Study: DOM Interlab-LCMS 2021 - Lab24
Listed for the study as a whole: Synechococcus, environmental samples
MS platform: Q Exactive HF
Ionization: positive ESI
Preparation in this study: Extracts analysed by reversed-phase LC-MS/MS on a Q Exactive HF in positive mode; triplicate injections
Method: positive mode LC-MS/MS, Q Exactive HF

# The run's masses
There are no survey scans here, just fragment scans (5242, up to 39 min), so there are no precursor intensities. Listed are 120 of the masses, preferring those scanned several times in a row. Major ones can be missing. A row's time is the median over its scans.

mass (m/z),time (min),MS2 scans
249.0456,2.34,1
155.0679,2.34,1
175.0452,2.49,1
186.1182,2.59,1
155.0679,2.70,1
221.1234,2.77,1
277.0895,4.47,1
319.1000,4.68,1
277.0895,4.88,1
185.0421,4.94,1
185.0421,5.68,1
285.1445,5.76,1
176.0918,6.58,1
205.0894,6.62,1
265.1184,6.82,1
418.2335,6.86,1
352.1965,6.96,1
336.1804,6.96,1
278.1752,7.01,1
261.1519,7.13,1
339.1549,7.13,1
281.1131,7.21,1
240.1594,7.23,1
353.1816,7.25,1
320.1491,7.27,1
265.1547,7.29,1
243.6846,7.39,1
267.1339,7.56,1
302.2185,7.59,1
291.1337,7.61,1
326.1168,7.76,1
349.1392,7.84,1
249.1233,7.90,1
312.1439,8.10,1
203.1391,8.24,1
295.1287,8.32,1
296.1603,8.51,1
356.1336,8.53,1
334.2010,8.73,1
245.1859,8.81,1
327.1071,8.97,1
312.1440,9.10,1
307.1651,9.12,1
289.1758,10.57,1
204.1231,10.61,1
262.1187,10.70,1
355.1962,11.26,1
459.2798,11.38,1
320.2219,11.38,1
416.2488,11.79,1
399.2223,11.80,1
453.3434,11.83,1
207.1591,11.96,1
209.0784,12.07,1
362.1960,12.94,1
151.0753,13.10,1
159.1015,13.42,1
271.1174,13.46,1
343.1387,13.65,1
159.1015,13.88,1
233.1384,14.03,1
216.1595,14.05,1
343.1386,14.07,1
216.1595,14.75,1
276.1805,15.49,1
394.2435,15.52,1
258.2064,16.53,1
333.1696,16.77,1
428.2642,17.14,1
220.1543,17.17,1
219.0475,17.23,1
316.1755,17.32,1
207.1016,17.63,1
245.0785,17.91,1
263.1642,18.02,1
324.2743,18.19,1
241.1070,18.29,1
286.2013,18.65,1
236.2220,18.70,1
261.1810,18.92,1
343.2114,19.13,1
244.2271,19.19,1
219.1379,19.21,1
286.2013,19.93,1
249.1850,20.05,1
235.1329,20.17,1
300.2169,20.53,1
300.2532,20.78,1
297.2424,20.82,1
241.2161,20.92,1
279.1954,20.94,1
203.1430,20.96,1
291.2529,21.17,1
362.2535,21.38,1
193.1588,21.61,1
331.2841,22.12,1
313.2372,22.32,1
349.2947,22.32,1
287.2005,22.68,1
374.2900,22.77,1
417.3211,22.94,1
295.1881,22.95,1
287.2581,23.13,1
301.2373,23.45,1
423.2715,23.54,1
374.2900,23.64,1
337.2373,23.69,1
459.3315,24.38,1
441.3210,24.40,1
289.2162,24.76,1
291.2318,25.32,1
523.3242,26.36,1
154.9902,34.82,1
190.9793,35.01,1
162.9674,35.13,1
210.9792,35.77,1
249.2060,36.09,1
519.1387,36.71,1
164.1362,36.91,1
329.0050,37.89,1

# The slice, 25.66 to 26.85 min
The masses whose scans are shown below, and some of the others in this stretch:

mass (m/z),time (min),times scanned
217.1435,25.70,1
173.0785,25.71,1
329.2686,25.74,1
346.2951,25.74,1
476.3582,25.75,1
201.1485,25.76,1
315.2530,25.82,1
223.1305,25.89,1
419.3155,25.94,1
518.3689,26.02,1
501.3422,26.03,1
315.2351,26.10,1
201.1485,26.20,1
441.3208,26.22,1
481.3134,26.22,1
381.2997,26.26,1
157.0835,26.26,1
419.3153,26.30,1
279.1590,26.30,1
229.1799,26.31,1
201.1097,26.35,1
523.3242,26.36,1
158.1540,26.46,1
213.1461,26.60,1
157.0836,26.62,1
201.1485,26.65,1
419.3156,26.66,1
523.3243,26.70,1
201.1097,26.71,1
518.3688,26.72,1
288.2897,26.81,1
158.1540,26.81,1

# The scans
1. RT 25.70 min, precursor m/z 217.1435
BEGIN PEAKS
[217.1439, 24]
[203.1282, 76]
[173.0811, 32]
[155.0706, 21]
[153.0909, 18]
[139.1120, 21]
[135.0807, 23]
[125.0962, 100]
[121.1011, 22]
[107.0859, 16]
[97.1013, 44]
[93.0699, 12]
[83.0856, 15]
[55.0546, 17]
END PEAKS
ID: Ion C11H21O4+, likely [M+H]+ of C11H20O4; structure open. (p = 0.93).
Peaks: m/z 217.1439 precursor; m/z 203.1282 C10H19O4+ (CH2 lost); m/z 173.0811 C8H13O4+ (C3H8 lost); m/z 155.0706 C8H11O3+; m/z 153.0909 C9H13O2+; m/z 139.1120 C9H15O+ (C2H6O3 lost); m/z 135.0807 C9H11O+; m/z 125.0962 C8H13O+ (C3H8O3 lost); m/z 121.1011 C9H13+; m/z 107.0859 C8H11+; m/z 97.1013 C7H13+; m/z 93.0699 C7H9+; m/z 83.0856 C6H11+; m/z 55.0546 C4H7+

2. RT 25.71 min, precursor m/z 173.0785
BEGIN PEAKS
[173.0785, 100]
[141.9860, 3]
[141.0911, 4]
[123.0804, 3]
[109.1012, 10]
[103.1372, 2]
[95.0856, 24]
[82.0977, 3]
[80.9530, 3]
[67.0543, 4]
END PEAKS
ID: Tentative composition C6H14NaO4+. The call may need more than this one scan.

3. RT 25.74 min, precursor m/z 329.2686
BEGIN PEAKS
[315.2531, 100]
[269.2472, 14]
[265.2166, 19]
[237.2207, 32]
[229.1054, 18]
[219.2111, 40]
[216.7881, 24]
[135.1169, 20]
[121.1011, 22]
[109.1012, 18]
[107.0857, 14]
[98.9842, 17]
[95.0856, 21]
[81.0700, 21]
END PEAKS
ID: Ion C19H37O4+, likely [M+H]+ of C19H36O4; structure open. (p = 0.96).
Peaks: m/z 315.2531 C18H35O4+ (CH2 lost); m/z 269.2472 C17H33O2+ (C2H4O2 lost); m/z 265.2166 C17H29O2+; m/z 237.2207 C16H29O+ (C3H8O3 lost); m/z 219.2111 C16H27+; m/z 135.1169 C10H15+; m/z 121.1011 C9H13+; m/z 109.1012 C8H13+; m/z 107.0857 C8H11+; m/z 95.0856 C7H11+; m/z 81.0700 C6H9+

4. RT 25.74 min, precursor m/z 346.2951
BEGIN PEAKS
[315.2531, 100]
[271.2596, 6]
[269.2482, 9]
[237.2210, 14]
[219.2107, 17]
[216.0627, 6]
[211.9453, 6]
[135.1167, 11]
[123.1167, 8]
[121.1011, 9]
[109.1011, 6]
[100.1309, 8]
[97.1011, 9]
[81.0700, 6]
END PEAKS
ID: Comes out with scan 3, and the two masses fit one molecule, C19H36O4, as [M+H]+ there and [M+NH4]+ here. So this ion is probably C19H40NO4+.
Peaks: m/z 315.2531 C18H35O4+ (CH5N lost); m/z 269.2482 C17H33O2+ (C2H7NO2 lost); m/z 237.2210 C16H29O+; m/z 219.2107 C16H27+; m/z 135.1167 C10H15+; m/z 123.1167 C9H15+; m/z 121.1011 C9H13+; m/z 109.1011 C8H13+; m/z 97.1011 C7H13+; m/z 81.0700 C6H9+

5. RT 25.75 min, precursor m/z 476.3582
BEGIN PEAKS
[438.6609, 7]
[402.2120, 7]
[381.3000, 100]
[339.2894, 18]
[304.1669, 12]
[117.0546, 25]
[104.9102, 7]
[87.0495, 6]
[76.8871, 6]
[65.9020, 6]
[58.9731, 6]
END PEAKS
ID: Ion C25H50NO7+, likely [M+NH4]+ of C25H46O7; structure open. This scan alone may not settle the call. (p = 0.92).
Peaks: m/z 381.3000 C23H41O4+; m/z 339.2894 C21H39O3+; m/z 117.0546 C5H9O3+

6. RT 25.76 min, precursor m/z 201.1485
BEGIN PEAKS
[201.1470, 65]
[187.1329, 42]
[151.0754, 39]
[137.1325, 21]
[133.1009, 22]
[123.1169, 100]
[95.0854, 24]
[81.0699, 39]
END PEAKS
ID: Ion C11H21O3+, likely [M+H]+ of C11H20O3; structure open. (p = 0.86).
Peaks: m/z 201.1470 precursor; m/z 187.1329 C10H19O3+ (CH2 lost); m/z 137.1325 C10H17+ (CH2O2 + H2O lost); m/z 133.1009 C10H13+; m/z 123.1169 C9H15+ (C2H6O3 lost); m/z 95.0854 C7H11+; m/z 81.0699 C6H9+

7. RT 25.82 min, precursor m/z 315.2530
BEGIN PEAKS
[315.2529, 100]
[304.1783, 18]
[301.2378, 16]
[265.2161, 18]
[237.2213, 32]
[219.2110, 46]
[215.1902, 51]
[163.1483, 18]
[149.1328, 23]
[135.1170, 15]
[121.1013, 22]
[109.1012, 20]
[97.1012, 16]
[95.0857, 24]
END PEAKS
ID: Ion C18H35O4+, likely [M+H]+ of C18H34O4; structure open. (p = 0.90).
Peaks: m/z 315.2529 precursor; m/z 301.2378 C17H33O4+ (CH2 lost); m/z 265.2161 C17H29O2+; m/z 237.2213 C16H29O+ (C2H6O3 lost); m/z 219.2110 C16H27+; m/z 163.1483 C12H19+; m/z 149.1328 C11H17+; m/z 135.1170 C10H15+; m/z 121.1013 C9H13+; m/z 109.1012 C8H13+; m/z 97.1012 C7H13+; m/z 95.0857 C7H11+

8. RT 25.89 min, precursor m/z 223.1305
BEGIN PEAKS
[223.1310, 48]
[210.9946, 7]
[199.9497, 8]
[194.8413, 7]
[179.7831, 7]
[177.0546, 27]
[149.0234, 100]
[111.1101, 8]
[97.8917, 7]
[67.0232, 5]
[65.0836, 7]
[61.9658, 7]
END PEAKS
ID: Ion formula C11H20NaO3+; adduct and structure open. Another ion of the same compound would help confirm this. Some main peaks are unassigned, so the spectrum may be mixed.

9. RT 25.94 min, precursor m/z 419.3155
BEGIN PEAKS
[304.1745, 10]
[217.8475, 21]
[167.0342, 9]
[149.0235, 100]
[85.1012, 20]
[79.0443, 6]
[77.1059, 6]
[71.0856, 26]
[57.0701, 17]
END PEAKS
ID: Formula candidates: C26H43O4+, score 0.75. Assuming C26H43O4+: fragments: 167.0342 C8H7O4+, 149.0235 C8H5O3+, 85.1012 C6H13+, 71.0856 C5H11+, 57.0701 C4H9+. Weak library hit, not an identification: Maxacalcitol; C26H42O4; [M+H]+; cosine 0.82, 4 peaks.

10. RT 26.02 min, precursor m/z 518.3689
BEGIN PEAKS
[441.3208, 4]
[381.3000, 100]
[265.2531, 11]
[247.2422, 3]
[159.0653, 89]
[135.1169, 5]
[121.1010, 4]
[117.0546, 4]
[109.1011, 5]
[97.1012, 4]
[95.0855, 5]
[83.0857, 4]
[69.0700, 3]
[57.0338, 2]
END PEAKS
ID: [M+NH4]+ of C27H48O8; a weak lead is 2,3-diacetyloxypropyl 9-acetyloxyoctadecanoate, CCCCCCCCCC(CCCCCCCC(=O)OCC(COC(C)=O)OC(C)=O)OC(C)=O or something close to it. (p = 0.52).
Peaks: m/z 441.3208 C25H45O6+ (C2H7NO2 lost); m/z 381.3000 C23H41O4+; m/z 265.2531 C18H33O+; m/z 159.0653 C7H11O4+; m/z 135.1169 C10H15+; m/z 109.1011 C8H13+; m/z 95.0855 C7H11+; m/z 83.0857 C6H11+

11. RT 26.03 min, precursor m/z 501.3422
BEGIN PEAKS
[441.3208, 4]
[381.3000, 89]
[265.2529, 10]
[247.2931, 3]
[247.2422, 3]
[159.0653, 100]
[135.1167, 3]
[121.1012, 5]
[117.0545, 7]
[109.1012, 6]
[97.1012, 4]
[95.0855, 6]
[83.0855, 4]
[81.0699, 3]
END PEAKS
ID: Elutes with scan 10, and the two masses fit one molecule, C27H48O8, as [M+NH4]+ there and [M+H]+ here. The ion is then C27H49O8+.
Peaks: m/z 441.3208 C25H45O6+ (C2H4O2 lost); m/z 381.3000 C23H41O4+; m/z 265.2529 C18H33O+; m/z 159.0653 C7H11O4+; m/z 121.1012 C9H13+; m/z 117.0545 C5H9O3+; m/z 109.1012 C8H13+; m/z 97.1012 C7H13+; m/z 95.0855 C7H11+

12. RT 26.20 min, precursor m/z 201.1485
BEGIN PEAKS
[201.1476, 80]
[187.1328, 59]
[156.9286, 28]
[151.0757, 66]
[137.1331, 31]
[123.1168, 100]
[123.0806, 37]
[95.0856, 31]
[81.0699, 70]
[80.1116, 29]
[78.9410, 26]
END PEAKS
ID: Ion C11H21O3+, likely [M+H]+ of C11H20O3; structure open. (p = 0.85).
Peaks: m/z 201.1476 precursor; m/z 187.1328 C10H19O3+ (CH2 lost); m/z 137.1331 C10H17+ (CH2O2 + H2O lost); m/z 123.1168 C9H15+ (C2H6O3 lost); m/z 123.0806 C8H11O+; m/z 95.0856 C7H11+; m/z 81.0699 C6H9+

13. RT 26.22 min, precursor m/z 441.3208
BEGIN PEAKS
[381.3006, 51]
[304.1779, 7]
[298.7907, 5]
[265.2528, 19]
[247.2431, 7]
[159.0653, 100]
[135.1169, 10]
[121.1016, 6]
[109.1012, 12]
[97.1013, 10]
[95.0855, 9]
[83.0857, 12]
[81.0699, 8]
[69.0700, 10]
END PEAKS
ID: Ion C25H45O6+, likely [M+H]+ of C25H44O6; structure open. (p = 0.93).
Peaks: m/z 381.3006 C23H41O4+ (C2H4O2 lost); m/z 265.2528 C18H33O+; m/z 247.2431 C18H31+; m/z 159.0653 C7H11O4+; m/z 135.1169 C10H15+; m/z 121.1016 C9H13+; m/z 109.1012 C8H13+; m/z 97.1013 C7H13+; m/z 95.0855 C7H11+; m/z 83.0857 C6H11+; m/z 81.0699 C6H9+; m/z 69.0700 C5H9+

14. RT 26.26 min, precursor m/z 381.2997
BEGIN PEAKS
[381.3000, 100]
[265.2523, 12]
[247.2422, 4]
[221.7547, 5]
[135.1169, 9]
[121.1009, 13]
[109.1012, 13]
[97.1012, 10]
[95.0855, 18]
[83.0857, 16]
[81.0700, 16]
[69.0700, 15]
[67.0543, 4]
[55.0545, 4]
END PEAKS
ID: Tentative composition C23H41O4+.
Peaks: m/z 381.3000 precursor; m/z 265.2523 C18H33O+; m/z 247.2422 C18H31+; m/z 135.1169 C10H15+; m/z 121.1009 C9H13+; m/z 109.1012 C8H13+; m/z 97.1012 C7H13+; m/z 95.0855 C7H11+; m/z 83.0857 C6H11+; m/z 81.0700 C6H9+; m/z 69.0700 C5H9+; m/z 67.0543 C5H7+; m/z 55.0545 C4H7+

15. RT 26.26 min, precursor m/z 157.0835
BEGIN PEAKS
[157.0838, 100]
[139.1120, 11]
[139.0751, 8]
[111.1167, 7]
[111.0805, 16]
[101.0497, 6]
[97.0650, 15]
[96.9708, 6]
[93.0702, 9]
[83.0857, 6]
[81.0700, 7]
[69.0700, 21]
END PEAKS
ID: Tentative composition C6H14NaO3+. The call may need more than this one scan.

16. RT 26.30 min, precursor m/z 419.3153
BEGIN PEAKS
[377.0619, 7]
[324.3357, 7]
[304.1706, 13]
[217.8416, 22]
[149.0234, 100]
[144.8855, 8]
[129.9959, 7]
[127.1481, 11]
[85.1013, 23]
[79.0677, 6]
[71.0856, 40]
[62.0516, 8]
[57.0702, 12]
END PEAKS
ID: Formula candidates: C26H43O4+, score 0.70. The first would be C26H42O4 as [M+H]+. Assuming C26H43O4+: assigned ions: 149.0234 C8H5O3+, 127.1481 C9H19+, 85.1013 C6H13+, 71.0856 C5H11+, 57.0702 C4H9+.

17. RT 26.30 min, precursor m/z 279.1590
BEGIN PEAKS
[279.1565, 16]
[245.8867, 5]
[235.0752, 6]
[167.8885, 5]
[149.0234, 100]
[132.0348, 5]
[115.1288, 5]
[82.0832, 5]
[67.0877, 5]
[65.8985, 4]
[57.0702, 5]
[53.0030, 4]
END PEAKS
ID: Ion C16H23O4+, likely [M+H]+ of C16H22O4; structure open. (p = 0.97).
Peaks: m/z 279.1565 precursor; m/z 149.0234 C8H5O3+; m/z 57.0702 C4H9+

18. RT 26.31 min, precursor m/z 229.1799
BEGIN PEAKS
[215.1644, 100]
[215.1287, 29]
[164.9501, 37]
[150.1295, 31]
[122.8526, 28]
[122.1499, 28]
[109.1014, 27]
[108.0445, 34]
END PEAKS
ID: Tentative composition C13H25O3+. This scan alone may not settle the call.

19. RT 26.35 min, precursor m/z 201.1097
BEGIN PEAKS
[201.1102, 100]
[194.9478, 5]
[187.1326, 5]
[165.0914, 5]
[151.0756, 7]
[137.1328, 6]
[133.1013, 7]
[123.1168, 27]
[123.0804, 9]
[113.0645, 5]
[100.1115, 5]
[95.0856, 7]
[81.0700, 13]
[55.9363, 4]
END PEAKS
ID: Tentative composition C8H18NaO4+. The call may need more than this one scan.

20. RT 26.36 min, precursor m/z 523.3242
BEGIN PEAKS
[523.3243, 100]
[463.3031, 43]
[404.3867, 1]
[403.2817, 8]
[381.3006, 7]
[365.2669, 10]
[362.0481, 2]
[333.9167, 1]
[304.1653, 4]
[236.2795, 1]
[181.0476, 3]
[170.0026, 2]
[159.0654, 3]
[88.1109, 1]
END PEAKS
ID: Ion C27H48NaO8+, likely [M+Na]+ of C27H48O8; structure open. (p = 0.98).
Peaks: m/z 523.3243 precursor; m/z 463.3031 C25H44NaO6+ (C2H4O2 lost); m/z 403.2817 C23H40NaO4+; m/z 381.3006 C23H41O4+; m/z 365.2669 C20H38NaO4+; m/z 181.0476 C7H10NaO4+; m/z 159.0654 C7H11O4+

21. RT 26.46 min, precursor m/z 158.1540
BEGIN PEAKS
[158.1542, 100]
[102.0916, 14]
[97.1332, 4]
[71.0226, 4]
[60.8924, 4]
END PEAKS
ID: Ion C9H20NO+, likely [M+H]+ of C9H19NO; structure open. (p = 0.90).
Peaks: m/z 158.1542 precursor; m/z 102.0916 C5H12NO+ (C4H8 lost)

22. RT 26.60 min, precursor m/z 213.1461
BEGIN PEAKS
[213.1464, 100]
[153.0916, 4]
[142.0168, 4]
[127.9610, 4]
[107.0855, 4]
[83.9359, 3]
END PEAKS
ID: Ion formula C10H22NaO3+; adduct and structure open. Another ion of the same compound would help confirm this.

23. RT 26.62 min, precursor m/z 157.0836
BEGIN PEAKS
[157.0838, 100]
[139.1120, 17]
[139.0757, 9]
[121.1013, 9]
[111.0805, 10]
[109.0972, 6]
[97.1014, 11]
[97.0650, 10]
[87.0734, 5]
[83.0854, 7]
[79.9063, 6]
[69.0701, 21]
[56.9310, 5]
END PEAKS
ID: Tentative composition C6H14NaO3+. The call may need more than this one scan.

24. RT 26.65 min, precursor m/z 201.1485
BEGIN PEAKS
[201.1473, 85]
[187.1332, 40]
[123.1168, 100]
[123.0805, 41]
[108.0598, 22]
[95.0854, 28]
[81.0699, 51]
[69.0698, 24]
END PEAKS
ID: Ion formula C11H21O3+; adduct and structure open. (p = 1.00).
Peaks: m/z 201.1473 precursor; m/z 187.1332 C10H19O3+ (CH2 lost); m/z 123.1168 C9H15+ (C2H6O3 lost); m/z 123.0805 C8H11O+; m/z 95.0854 C7H11+; m/z 81.0699 C6H9+; m/z 69.0698 C5H9+

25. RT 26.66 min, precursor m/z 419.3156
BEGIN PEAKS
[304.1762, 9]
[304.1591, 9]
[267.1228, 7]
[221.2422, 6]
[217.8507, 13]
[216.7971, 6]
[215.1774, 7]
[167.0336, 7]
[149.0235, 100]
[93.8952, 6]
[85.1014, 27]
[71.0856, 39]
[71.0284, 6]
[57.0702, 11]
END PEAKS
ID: Formula candidates: C26H43O4+, score 0.87. The first would be C26H42O4 as [M+H]+. Assuming C26H43O4+: assigned product ions: 167.0336 C8H7O4+, 149.0235 C8H5O3+, 85.1014 C6H13+, 71.0856 C5H11+, 57.0702 C4H9+.

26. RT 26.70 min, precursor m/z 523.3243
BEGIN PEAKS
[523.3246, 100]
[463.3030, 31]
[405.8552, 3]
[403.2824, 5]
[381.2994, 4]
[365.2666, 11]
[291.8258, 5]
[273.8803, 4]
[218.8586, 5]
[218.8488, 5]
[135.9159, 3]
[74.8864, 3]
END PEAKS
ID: Ion C27H48NaO8+, likely [M+Na]+ of C27H48O8; structure open. This scan alone may not settle the call. (p = 0.91).
Structure candidates for C27H48O8 [M+Na]+, most likely first: 2,3-diacetyloxypropyl 12-acetyloxyoctadecanoate, CCCCCCC(CCCCCCCCCCC(=O)OCC(COC(C)=O)OC(C)=O)OC(C)=O (0.14); CCCCCCCC(CCCCCCCCCC(=O)OCC(COC(C)=O)OC(C)=O)OC(C)=O (0.05); 2,3-diacetyloxypropyl 3-acetyloxyoctadecanoate, CCCCCCCCCCCCCCCC(CC(=O)OCC(COC(C)=O)OC(C)=O)OC(C)=O (0.04); 1,3-diacetyloxypropan-2-yl 9-acetyloxyoctadecanoate, CCCCCCCCCC(CCCCCCCC(=O)OC(COC(C)=O)COC(C)=O)OC(C)=O (0.03); something else (0.74)
Peaks: m/z 523.3246 precursor; m/z 463.3030 C25H44NaO6+ (C2H4O2 lost); m/z 403.2824 C23H40NaO4+; m/z 381.2994 C23H41O4+; m/z 365.2666 C20H38NaO4+

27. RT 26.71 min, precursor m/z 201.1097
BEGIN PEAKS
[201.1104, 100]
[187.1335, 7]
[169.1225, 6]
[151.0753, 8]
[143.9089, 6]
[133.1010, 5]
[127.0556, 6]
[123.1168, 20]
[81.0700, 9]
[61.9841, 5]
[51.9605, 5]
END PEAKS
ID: Tentative composition C8H18NaO4+. The call may need more than this one scan.

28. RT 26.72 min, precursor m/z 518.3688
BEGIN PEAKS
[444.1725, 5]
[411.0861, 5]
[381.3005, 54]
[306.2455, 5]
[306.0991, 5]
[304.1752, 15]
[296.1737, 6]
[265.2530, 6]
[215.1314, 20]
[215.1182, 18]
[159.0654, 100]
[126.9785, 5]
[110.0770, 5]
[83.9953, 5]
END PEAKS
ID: Comes out with scan 26, and the two masses fit one molecule, C27H48O8, as [M+Na]+ there and [M+NH4]+ here. That would make the ion C27H52NO8+.
Peaks: m/z 381.3005 C23H41O4+; m/z 304.1752 C14H26NO6+; m/z 265.2530 C18H33O+; m/z 215.1314 C14H17NO+•; m/z 159.0654 C7H11O4+

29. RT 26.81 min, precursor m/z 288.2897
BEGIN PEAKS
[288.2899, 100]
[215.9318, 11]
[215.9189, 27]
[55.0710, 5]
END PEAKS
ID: Tentative composition C17H38NO2+. This scan alone may not settle the call.

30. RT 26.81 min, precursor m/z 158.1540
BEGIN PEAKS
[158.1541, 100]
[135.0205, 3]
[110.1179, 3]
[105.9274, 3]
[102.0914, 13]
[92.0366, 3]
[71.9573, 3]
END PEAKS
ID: Ion C9H20NO+, likely [M+H]+ of C9H19NO; structure open.

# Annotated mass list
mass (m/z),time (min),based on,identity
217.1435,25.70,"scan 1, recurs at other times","probably C11H20O4 [M+H]+ (perhaps background, or a peak's tail)"
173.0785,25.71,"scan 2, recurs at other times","tentatively C6H14NaO4+ (perhaps background, or a peak's tail)"
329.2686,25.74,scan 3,probably C19H36O4 [M+H]+
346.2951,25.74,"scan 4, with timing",probably [M+NH4]+ of the molecule that gives 329.2686 (C19H36O4)
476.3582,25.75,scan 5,probably C25H46O7 [M+NH4]+
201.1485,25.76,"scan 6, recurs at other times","probably C11H20O3 [M+H]+ (perhaps background, or a peak's tail)"
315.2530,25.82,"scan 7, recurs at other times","probably C18H34O4 [M+H]+ (perhaps background, or a peak's tail)"
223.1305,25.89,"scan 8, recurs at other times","probably C11H20NaO3+ (the spectrum may be mixed) (perhaps background, or a peak's tail)"
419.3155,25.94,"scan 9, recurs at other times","not assigned (perhaps background, or a peak's tail)"
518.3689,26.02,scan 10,"tentatively 2,3-diacetyloxypropyl 9-acetyloxyoctadecanoate or an isomer, C27H48O8 [M+NH4]+"
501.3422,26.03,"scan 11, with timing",probably [M+H]+ of the molecule that gives 518.3689 (C27H48O8)
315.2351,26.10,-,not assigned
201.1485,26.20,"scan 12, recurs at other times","probably C11H20O3 [M+H]+ (perhaps background, or a peak's tail)"
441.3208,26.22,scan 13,probably C25H44O6 [M+H]+
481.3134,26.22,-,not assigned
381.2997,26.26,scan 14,tentatively C23H41O4+
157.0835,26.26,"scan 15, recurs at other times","tentatively C6H14NaO3+ (perhaps background, or a peak's tail)"
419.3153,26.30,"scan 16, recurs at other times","not assigned (perhaps background, or a peak's tail)"
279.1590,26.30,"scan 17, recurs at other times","probably C16H22O4 [M+H]+ (perhaps background, or a peak's tail)"
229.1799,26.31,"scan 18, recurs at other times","tentatively C13H25O3+ (perhaps background, or a peak's tail)"
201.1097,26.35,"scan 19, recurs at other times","tentatively C8H18NaO4+ (perhaps background, or a peak's tail)"
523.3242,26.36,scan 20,probably C27H48O8 [M+Na]+
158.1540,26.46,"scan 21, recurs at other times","probably C9H19NO [M+H]+ (perhaps background, or a peak's tail)"
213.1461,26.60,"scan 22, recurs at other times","probably C10H22NaO3+ (perhaps background, or a peak's tail)"
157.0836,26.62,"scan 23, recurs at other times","tentatively C6H14NaO3+ (perhaps background, or a peak's tail)"
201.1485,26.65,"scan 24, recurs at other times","C11H21O3+ (perhaps background, or a peak's tail)"
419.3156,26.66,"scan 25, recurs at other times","not assigned (perhaps background, or a peak's tail)"
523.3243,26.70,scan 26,probably C27H48O8 [M+Na]+
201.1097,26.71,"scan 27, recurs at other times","tentatively C8H18NaO4+ (perhaps background, or a peak's tail)"
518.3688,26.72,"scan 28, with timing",probably [M+NH4]+ of the molecule that gives 523.3243 (C27H48O8)
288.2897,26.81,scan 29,tentatively C17H38NO2+
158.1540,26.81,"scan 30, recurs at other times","probably C9H19NO [M+H]+ (perhaps background, or a peak's tail)"

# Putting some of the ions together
- At 25.74 min, 2 masses probably come from one molecule, C19H36O4: 329.2686 [M+H]+ and 346.2951 [M+NH4]+.
- At 26.02 min, 2 masses probably come from one molecule, tentatively 2,3-diacetyloxypropyl 9-acetyloxyoctadecanoate or an isomer (C27H48O8): 518.3689 [M+NH4]+ and 501.3422 [M+H]+.
- At 26.70 min, 2 masses probably come from one molecule, C27H48O8: 523.3243 [M+Na]+ and 518.3688 [M+NH4]+.